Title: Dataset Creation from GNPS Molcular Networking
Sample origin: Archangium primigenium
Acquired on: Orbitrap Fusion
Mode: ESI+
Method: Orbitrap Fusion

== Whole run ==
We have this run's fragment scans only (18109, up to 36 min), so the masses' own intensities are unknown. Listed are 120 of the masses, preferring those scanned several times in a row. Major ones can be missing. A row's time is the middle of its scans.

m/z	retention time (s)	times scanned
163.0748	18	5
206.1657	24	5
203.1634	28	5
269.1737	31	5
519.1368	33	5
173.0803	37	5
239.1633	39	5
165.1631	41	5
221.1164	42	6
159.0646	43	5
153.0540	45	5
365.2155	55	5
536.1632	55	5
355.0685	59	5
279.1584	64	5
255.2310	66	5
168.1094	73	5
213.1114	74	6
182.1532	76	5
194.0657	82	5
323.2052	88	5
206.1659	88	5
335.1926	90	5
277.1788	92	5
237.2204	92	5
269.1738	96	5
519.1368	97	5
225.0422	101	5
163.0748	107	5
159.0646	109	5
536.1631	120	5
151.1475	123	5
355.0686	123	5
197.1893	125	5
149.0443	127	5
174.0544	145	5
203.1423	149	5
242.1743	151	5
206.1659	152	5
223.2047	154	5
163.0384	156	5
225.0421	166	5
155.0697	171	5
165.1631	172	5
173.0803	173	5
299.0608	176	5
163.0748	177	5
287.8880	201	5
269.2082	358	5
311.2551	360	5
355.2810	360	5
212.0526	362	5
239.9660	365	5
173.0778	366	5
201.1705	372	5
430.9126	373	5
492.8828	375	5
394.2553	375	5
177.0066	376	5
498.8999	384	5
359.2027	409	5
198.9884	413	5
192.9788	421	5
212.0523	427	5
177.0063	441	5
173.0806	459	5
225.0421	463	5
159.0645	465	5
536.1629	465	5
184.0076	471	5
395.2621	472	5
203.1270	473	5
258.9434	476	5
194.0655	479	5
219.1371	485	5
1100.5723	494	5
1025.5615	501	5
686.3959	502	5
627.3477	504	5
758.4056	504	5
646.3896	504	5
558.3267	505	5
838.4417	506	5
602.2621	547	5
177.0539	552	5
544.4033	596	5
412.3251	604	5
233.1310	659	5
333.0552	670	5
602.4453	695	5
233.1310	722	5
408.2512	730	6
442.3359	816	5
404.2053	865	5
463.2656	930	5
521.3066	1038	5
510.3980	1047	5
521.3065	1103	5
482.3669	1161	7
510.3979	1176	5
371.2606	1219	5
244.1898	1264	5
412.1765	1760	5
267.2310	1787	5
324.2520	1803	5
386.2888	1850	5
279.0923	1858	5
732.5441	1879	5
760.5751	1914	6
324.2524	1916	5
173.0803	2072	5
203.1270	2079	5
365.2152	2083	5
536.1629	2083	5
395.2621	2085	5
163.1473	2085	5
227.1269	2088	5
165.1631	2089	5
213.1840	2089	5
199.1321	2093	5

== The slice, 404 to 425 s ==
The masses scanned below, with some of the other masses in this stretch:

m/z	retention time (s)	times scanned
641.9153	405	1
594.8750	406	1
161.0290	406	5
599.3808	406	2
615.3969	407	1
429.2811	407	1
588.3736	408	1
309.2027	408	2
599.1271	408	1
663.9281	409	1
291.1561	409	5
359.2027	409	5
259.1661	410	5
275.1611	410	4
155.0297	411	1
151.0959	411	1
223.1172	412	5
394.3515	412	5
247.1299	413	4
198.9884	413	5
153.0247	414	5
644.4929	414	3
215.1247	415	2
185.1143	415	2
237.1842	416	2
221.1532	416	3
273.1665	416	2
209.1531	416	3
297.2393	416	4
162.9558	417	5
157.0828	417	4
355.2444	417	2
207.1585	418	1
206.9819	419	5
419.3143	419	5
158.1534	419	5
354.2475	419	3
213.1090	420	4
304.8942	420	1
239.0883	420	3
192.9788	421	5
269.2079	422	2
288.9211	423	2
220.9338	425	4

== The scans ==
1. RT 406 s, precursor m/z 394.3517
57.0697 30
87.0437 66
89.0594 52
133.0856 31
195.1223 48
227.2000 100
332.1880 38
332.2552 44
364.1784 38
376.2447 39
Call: Best ion formula, uncertain: C21H48NO5+.

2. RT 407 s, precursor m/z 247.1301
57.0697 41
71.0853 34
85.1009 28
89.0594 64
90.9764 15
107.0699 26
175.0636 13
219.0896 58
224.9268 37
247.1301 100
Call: Low-mass fragments fit 107.0699 C4H11O3+, 89.0594 C4H9O2+, 85.1009 C6H13+, 71.0853 C5H11+, 57.0697 C4H9+. Formula: undetermined. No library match.

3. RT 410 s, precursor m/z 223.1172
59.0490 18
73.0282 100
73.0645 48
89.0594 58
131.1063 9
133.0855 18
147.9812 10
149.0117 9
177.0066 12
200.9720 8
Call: Likely formula C9H18O6 ([M+H]+, ion C9H19O6+).
Chance of each structure for C9H18O6 [M+H]+:
  2-[2-[2-(2-hydroxyethoxy)ethoxy]ethoxy]ethyl formate, O=COCCOCCOCCOCCO: 0.50
  other: 0.50
Assigned peaks:
  131.1063 C7H15O2+ loss of C2H4O4
  89.0594 C4H9O2+
  73.0645 C4H9O+
  73.0282 C3H5O2+
  59.0490 C3H7O+

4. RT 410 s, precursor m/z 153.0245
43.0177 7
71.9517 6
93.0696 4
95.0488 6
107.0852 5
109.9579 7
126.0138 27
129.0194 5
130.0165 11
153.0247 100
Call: Neutral losses: HCN to 126.0138. Formula: undetermined. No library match.

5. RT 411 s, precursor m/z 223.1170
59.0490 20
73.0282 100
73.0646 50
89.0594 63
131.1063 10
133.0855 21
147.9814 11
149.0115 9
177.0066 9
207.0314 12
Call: Likely formula C9H18O6 ([M+H]+, ion C9H19O6+).
Chance of each structure for C9H18O6 [M+H]+:
  2-[2-[2-(2-hydroxyethoxy)ethoxy]ethoxy]ethyl formate, O=COCCOCCOCCOCCO: 0.50
  other: 0.50
Assigned peaks:
  131.1063 C7H15O2+ loss of C2H4O4
  89.0594 C4H9O2+
  73.0646 C4H9O+
  73.0282 C3H5O2+
  59.0490 C3H7O+

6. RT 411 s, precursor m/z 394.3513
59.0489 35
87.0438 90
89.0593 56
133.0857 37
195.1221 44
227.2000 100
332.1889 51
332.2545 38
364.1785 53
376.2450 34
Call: Best ion formula, uncertain: C21H48NO5+.

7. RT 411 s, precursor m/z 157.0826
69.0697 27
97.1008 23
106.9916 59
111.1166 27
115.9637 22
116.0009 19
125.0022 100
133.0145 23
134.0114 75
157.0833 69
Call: Formula: undetermined. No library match.

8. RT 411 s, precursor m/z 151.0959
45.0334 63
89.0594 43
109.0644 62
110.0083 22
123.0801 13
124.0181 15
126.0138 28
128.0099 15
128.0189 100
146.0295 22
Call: Best ion formula, uncertain: C6H15O4+. Possibly formed in the source. Some main peaks are unassigned, so the spectrum may be mixed.

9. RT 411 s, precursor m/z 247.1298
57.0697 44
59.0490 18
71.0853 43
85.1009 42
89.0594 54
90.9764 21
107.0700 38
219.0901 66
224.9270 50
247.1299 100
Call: Low-mass fragments fit 107.0700 C4H11O3+, 89.0594 C4H9O2+, 85.1009 C6H13+, 71.0853 C5H11+, 59.0490 C3H7O+, 57.0697 C4H9+. Formula: undetermined. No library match.

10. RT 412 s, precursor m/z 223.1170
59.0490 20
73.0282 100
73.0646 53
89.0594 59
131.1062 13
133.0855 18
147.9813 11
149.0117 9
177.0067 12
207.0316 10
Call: Likely formula C9H18O6 ([M+H]+, ion C9H19O6+).
Chance of each structure for C9H18O6 [M+H]+:
  2-[2-[2-(2-hydroxyethoxy)ethoxy]ethoxy]ethyl formate, O=COCCOCCOCCOCCO: 0.50
  other: 0.50
Assigned peaks:
  131.1062 C7H15O2+ loss of C2H4O4
  89.0594 C4H9O2+
  73.0646 C4H9O+
  73.0282 C3H5O2+
  59.0490 C3H7O+

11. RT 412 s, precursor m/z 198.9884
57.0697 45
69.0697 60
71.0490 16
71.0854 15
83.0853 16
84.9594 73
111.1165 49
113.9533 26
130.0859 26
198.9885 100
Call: Formula: undetermined. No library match.

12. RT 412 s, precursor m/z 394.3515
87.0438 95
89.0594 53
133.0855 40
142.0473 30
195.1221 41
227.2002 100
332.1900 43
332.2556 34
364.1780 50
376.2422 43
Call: Best ion formula, uncertain: C21H48NO5+.

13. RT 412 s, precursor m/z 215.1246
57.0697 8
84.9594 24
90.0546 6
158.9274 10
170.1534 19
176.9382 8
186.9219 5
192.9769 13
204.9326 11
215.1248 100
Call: Low-mass fragments fit 57.0697 C4H9+. Formula: undetermined. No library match.

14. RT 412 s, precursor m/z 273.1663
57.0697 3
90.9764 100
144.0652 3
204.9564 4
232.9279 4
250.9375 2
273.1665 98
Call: Composition C12H26NaO5+; not identified further. Another ion of the same compound would help confirm this.

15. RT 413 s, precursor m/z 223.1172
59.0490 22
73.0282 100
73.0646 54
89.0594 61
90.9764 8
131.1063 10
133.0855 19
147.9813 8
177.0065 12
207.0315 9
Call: Likely formula C9H18O6 ([M+H]+, ion C9H19O6+).
Chance of each structure for C9H18O6 [M+H]+:
  2-[2-[2-(2-hydroxyethoxy)ethoxy]ethoxy]ethyl formate, O=COCCOCCOCCOCCO: 0.50
  other: 0.50
Assigned peaks:
  131.1063 C7H15O2+ loss of C2H4O4
  89.0594 C4H9O2+
  73.0646 C4H9O+
  73.0282 C3H5O2+
  59.0490 C3H7O+

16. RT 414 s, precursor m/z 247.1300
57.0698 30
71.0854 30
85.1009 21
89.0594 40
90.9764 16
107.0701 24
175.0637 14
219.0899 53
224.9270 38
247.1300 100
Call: Likely formula C13H20O3 ([M+Na]+, ion C13H20NaO3+). Another ion of the same compound would help confirm this.
Assigned peaks:
  247.1300 precursor
  107.0701 C4H11O3+
  85.1009 C6H13+
  71.0854 C5H11+
  57.0698 C4H9+

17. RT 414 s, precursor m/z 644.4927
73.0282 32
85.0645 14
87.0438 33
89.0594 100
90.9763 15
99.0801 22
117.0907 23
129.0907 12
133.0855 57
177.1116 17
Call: Best ion formula, uncertain: C32H70NO11+.
Assigned peaks:
  177.1116 C8H17O4+
  129.0907 C7H13O2+
  117.0907 C6H13O2+
  99.0801 C6H11O+
  89.0594 C4H9O2+
  87.0438 C4H7O2+
  85.0645 C5H9O+
  73.0282 C3H5O2+

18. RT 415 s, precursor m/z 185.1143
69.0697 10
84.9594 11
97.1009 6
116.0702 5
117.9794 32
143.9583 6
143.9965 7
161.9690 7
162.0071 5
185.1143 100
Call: Low-mass fragments fit 116.0702 C5H10NO2+. Formula: undetermined. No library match.

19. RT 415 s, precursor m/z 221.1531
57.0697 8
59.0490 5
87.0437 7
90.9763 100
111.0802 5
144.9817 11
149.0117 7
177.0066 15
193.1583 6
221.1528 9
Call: Likely formula C14H20O2 ([M+H]+, ion C14H21O2+). Some main peaks are unassigned, so the spectrum may be mixed.

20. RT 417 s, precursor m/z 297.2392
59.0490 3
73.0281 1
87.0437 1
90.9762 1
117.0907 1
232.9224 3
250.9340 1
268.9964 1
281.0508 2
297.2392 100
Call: Low-mass fragments fit 117.0907 C6H13O2+, 87.0437 C4H7O2+, 73.0281 C3H5O2+, 59.0490 C3H7O+. Formula: undetermined. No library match.

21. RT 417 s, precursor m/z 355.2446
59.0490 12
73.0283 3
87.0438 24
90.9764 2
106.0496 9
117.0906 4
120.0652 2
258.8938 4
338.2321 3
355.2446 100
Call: Low-mass fragments fit 120.0652 C4H10NO3+, 117.0906 C6H13O2+, 106.0496 C3H8NO3+, 87.0438 C4H7O2+, 73.0283 C3H5O2+, 59.0490 C3H7O+. Formula: undetermined. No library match.

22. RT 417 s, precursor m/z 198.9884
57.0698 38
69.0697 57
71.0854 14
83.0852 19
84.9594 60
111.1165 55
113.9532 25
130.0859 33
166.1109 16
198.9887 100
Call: Formula: undetermined. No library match.

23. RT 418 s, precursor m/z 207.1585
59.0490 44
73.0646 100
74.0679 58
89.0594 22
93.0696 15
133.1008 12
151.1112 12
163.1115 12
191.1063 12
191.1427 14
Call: Likely formula C10H22O4 ([M+H]+, ion C10H23O4+).
Chance of each structure for C10H22O4 [M+H]+:
  COCC(C)OCC(C)OCC(C)O: 0.13
  COCCCOCCOCCCCO (in silico): 0.03
  other: 0.84
Assigned peaks:
  93.0696 C7H9+
  89.0594 C4H9O2+
  73.0646 C4H9O+
  59.0490 C3H7O+

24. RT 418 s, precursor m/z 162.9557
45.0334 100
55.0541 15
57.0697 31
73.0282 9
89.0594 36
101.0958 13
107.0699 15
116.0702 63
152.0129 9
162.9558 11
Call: Formula: undetermined. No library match.

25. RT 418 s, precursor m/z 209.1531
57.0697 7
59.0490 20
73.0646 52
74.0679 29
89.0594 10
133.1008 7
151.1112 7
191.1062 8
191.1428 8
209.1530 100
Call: Likely formula C13H20O2 ([M+H]+, ion C13H21O2+).
Assigned peaks:
  209.1530 precursor
  191.1428 C13H19O+ loss of H2O
  151.1112 C10H15O+ loss of C3H6O
  73.0646 C4H9O+
  59.0490 C3H7O+
  57.0697 C4H9+

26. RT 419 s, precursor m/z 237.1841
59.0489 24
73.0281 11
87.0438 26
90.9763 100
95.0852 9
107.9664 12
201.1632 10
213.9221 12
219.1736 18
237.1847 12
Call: Likely formula C15H24O2 ([M+H]+, ion C15H25O2+).

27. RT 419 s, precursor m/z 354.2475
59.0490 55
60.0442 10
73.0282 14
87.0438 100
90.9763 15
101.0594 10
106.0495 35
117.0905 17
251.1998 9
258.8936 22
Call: Best ion formula, uncertain: C16H36NO7+.
Assigned peaks:
  117.0905 C6H13O2+
  101.0594 C5H9O2+
  87.0438 C4H7O2+
  73.0282 C3H5O2+
  59.0490 C3H7O+

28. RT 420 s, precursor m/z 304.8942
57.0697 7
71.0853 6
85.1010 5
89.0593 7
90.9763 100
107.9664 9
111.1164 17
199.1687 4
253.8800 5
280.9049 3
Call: Reads as inorganic or metal-containing ion.

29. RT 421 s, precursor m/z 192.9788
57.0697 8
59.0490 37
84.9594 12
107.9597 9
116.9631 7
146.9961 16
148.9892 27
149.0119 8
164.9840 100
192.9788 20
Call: Neutral losses: CO to 164.9840, CO2 to 148.9892. Formula: undetermined. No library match.

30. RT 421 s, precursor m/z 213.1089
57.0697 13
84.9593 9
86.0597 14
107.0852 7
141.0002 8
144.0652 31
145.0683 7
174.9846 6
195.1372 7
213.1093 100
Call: Low-mass fragments fit 144.0652 C6H10NO3+, 57.0697 C4H9+. Formula: undetermined. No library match.

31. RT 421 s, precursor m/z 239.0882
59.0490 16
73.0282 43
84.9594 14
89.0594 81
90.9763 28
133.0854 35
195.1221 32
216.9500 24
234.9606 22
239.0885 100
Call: Best ion formula, uncertain: C10H16NaO5+. Another ion of the same compound would help confirm this.
Assigned peaks:
  239.0885 precursor
  89.0594 C4H9O2+
  73.0282 C3H5O2+
  59.0490 C3H7O+

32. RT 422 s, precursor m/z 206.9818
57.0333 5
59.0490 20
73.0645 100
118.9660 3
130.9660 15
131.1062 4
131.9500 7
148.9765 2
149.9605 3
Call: Formula: undetermined. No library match.

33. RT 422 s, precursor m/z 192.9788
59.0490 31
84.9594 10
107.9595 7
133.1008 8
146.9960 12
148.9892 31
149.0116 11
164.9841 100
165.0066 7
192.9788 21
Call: Neutral losses: CO to 164.9841, CO2 to 148.9892. Formula: undetermined. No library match.

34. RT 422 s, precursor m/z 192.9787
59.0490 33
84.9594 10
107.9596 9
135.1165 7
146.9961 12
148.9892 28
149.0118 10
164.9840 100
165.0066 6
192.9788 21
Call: Neutral losses: CO to 164.9840, CO2 to 148.9892. Formula: undetermined. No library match.

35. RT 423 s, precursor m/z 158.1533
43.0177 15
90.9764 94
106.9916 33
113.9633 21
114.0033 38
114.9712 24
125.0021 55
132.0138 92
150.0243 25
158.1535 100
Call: Best ion formula, uncertain: C9H20NO+. A better scan would help confirm this. Some main peaks are unassigned, so the spectrum may be mixed.

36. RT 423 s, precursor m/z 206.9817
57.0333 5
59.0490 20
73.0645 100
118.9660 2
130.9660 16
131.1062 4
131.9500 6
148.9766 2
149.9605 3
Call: Formula: undetermined. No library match.

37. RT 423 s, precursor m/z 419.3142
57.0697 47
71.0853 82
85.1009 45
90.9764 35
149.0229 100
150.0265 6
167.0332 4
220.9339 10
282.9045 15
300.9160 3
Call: Ranked ion formulas (unconfirmed): C26H43O4+, score 0.78. Under C26H43O4+: assigned ions: 149.0229 C8H5O3+, 85.1009 C6H13+, 71.0853 C5H11+, 57.0697 C4H9+. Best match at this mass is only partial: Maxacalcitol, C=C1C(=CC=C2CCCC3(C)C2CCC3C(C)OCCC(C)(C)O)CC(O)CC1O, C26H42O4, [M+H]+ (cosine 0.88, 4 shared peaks).

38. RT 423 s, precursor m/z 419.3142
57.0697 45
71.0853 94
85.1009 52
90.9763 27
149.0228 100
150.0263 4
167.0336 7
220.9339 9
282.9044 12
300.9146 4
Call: Ranked ion formulas (unconfirmed): C26H43O4+, score 0.69. If right, neutral C26H42O4, [M+H]+. Under C26H43O4+: fragments: 167.0336 C8H7O4+, 149.0228 C8H5O3+, 85.1009 C6H13+, 71.0853 C5H11+, 57.0697 C4H9+. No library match.

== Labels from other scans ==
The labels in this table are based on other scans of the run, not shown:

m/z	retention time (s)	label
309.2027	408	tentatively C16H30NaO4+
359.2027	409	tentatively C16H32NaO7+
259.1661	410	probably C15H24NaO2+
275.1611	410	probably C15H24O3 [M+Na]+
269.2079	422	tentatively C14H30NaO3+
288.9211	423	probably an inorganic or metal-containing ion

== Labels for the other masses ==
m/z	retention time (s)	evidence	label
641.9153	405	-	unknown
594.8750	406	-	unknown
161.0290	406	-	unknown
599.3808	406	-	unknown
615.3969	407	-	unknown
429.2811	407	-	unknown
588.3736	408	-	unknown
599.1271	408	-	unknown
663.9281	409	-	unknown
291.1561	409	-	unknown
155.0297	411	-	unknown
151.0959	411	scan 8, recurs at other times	tentatively C6H15O4+ (the spectrum may be mixed) (perhaps background, or a peak's tail)
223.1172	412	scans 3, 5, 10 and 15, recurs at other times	probably C9H18O6 [M+H]+ (perhaps background, or a peak's tail)
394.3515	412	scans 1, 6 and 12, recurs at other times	tentatively C21H48NO5+ (perhaps background, or a peak's tail)
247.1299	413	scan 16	probably C13H20O3 [M+Na]+
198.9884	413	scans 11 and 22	unknown
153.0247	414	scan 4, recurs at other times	unknown (perhaps background, or a peak's tail)
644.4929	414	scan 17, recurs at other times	tentatively C32H70NO11+ (perhaps background, or a peak's tail)
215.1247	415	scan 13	unknown
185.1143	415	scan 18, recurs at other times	unknown (perhaps background, or a peak's tail)
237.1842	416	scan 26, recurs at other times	probably C15H24O2 [M+H]+ (perhaps background, or a peak's tail)
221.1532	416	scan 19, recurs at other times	probably C14H20O2 [M+H]+ (the spectrum may be mixed) (perhaps background, or a peak's tail)
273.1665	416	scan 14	probably C12H26NaO5+
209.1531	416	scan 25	probably C13H20O2 [M+H]+
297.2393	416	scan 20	unknown
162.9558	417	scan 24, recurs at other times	unknown (perhaps background, or a peak's tail)
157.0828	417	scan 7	unknown
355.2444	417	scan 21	unknown
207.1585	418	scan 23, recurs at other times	probably C10H22O4 [M+H]+ (perhaps background, or a peak's tail)
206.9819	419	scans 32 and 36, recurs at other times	unknown (perhaps background, or a peak's tail)
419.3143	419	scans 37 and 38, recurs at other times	unknown (perhaps background, or a peak's tail)
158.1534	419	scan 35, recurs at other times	tentatively C9H20NO+ (the spectrum may be mixed) (perhaps background, or a peak's tail)
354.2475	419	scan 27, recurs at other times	tentatively C16H36NO7+ (perhaps background, or a peak's tail)
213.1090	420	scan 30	unknown
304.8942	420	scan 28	probably an inorganic or metal-containing ion
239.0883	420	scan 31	tentatively C10H16NaO5+
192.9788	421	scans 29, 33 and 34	unknown
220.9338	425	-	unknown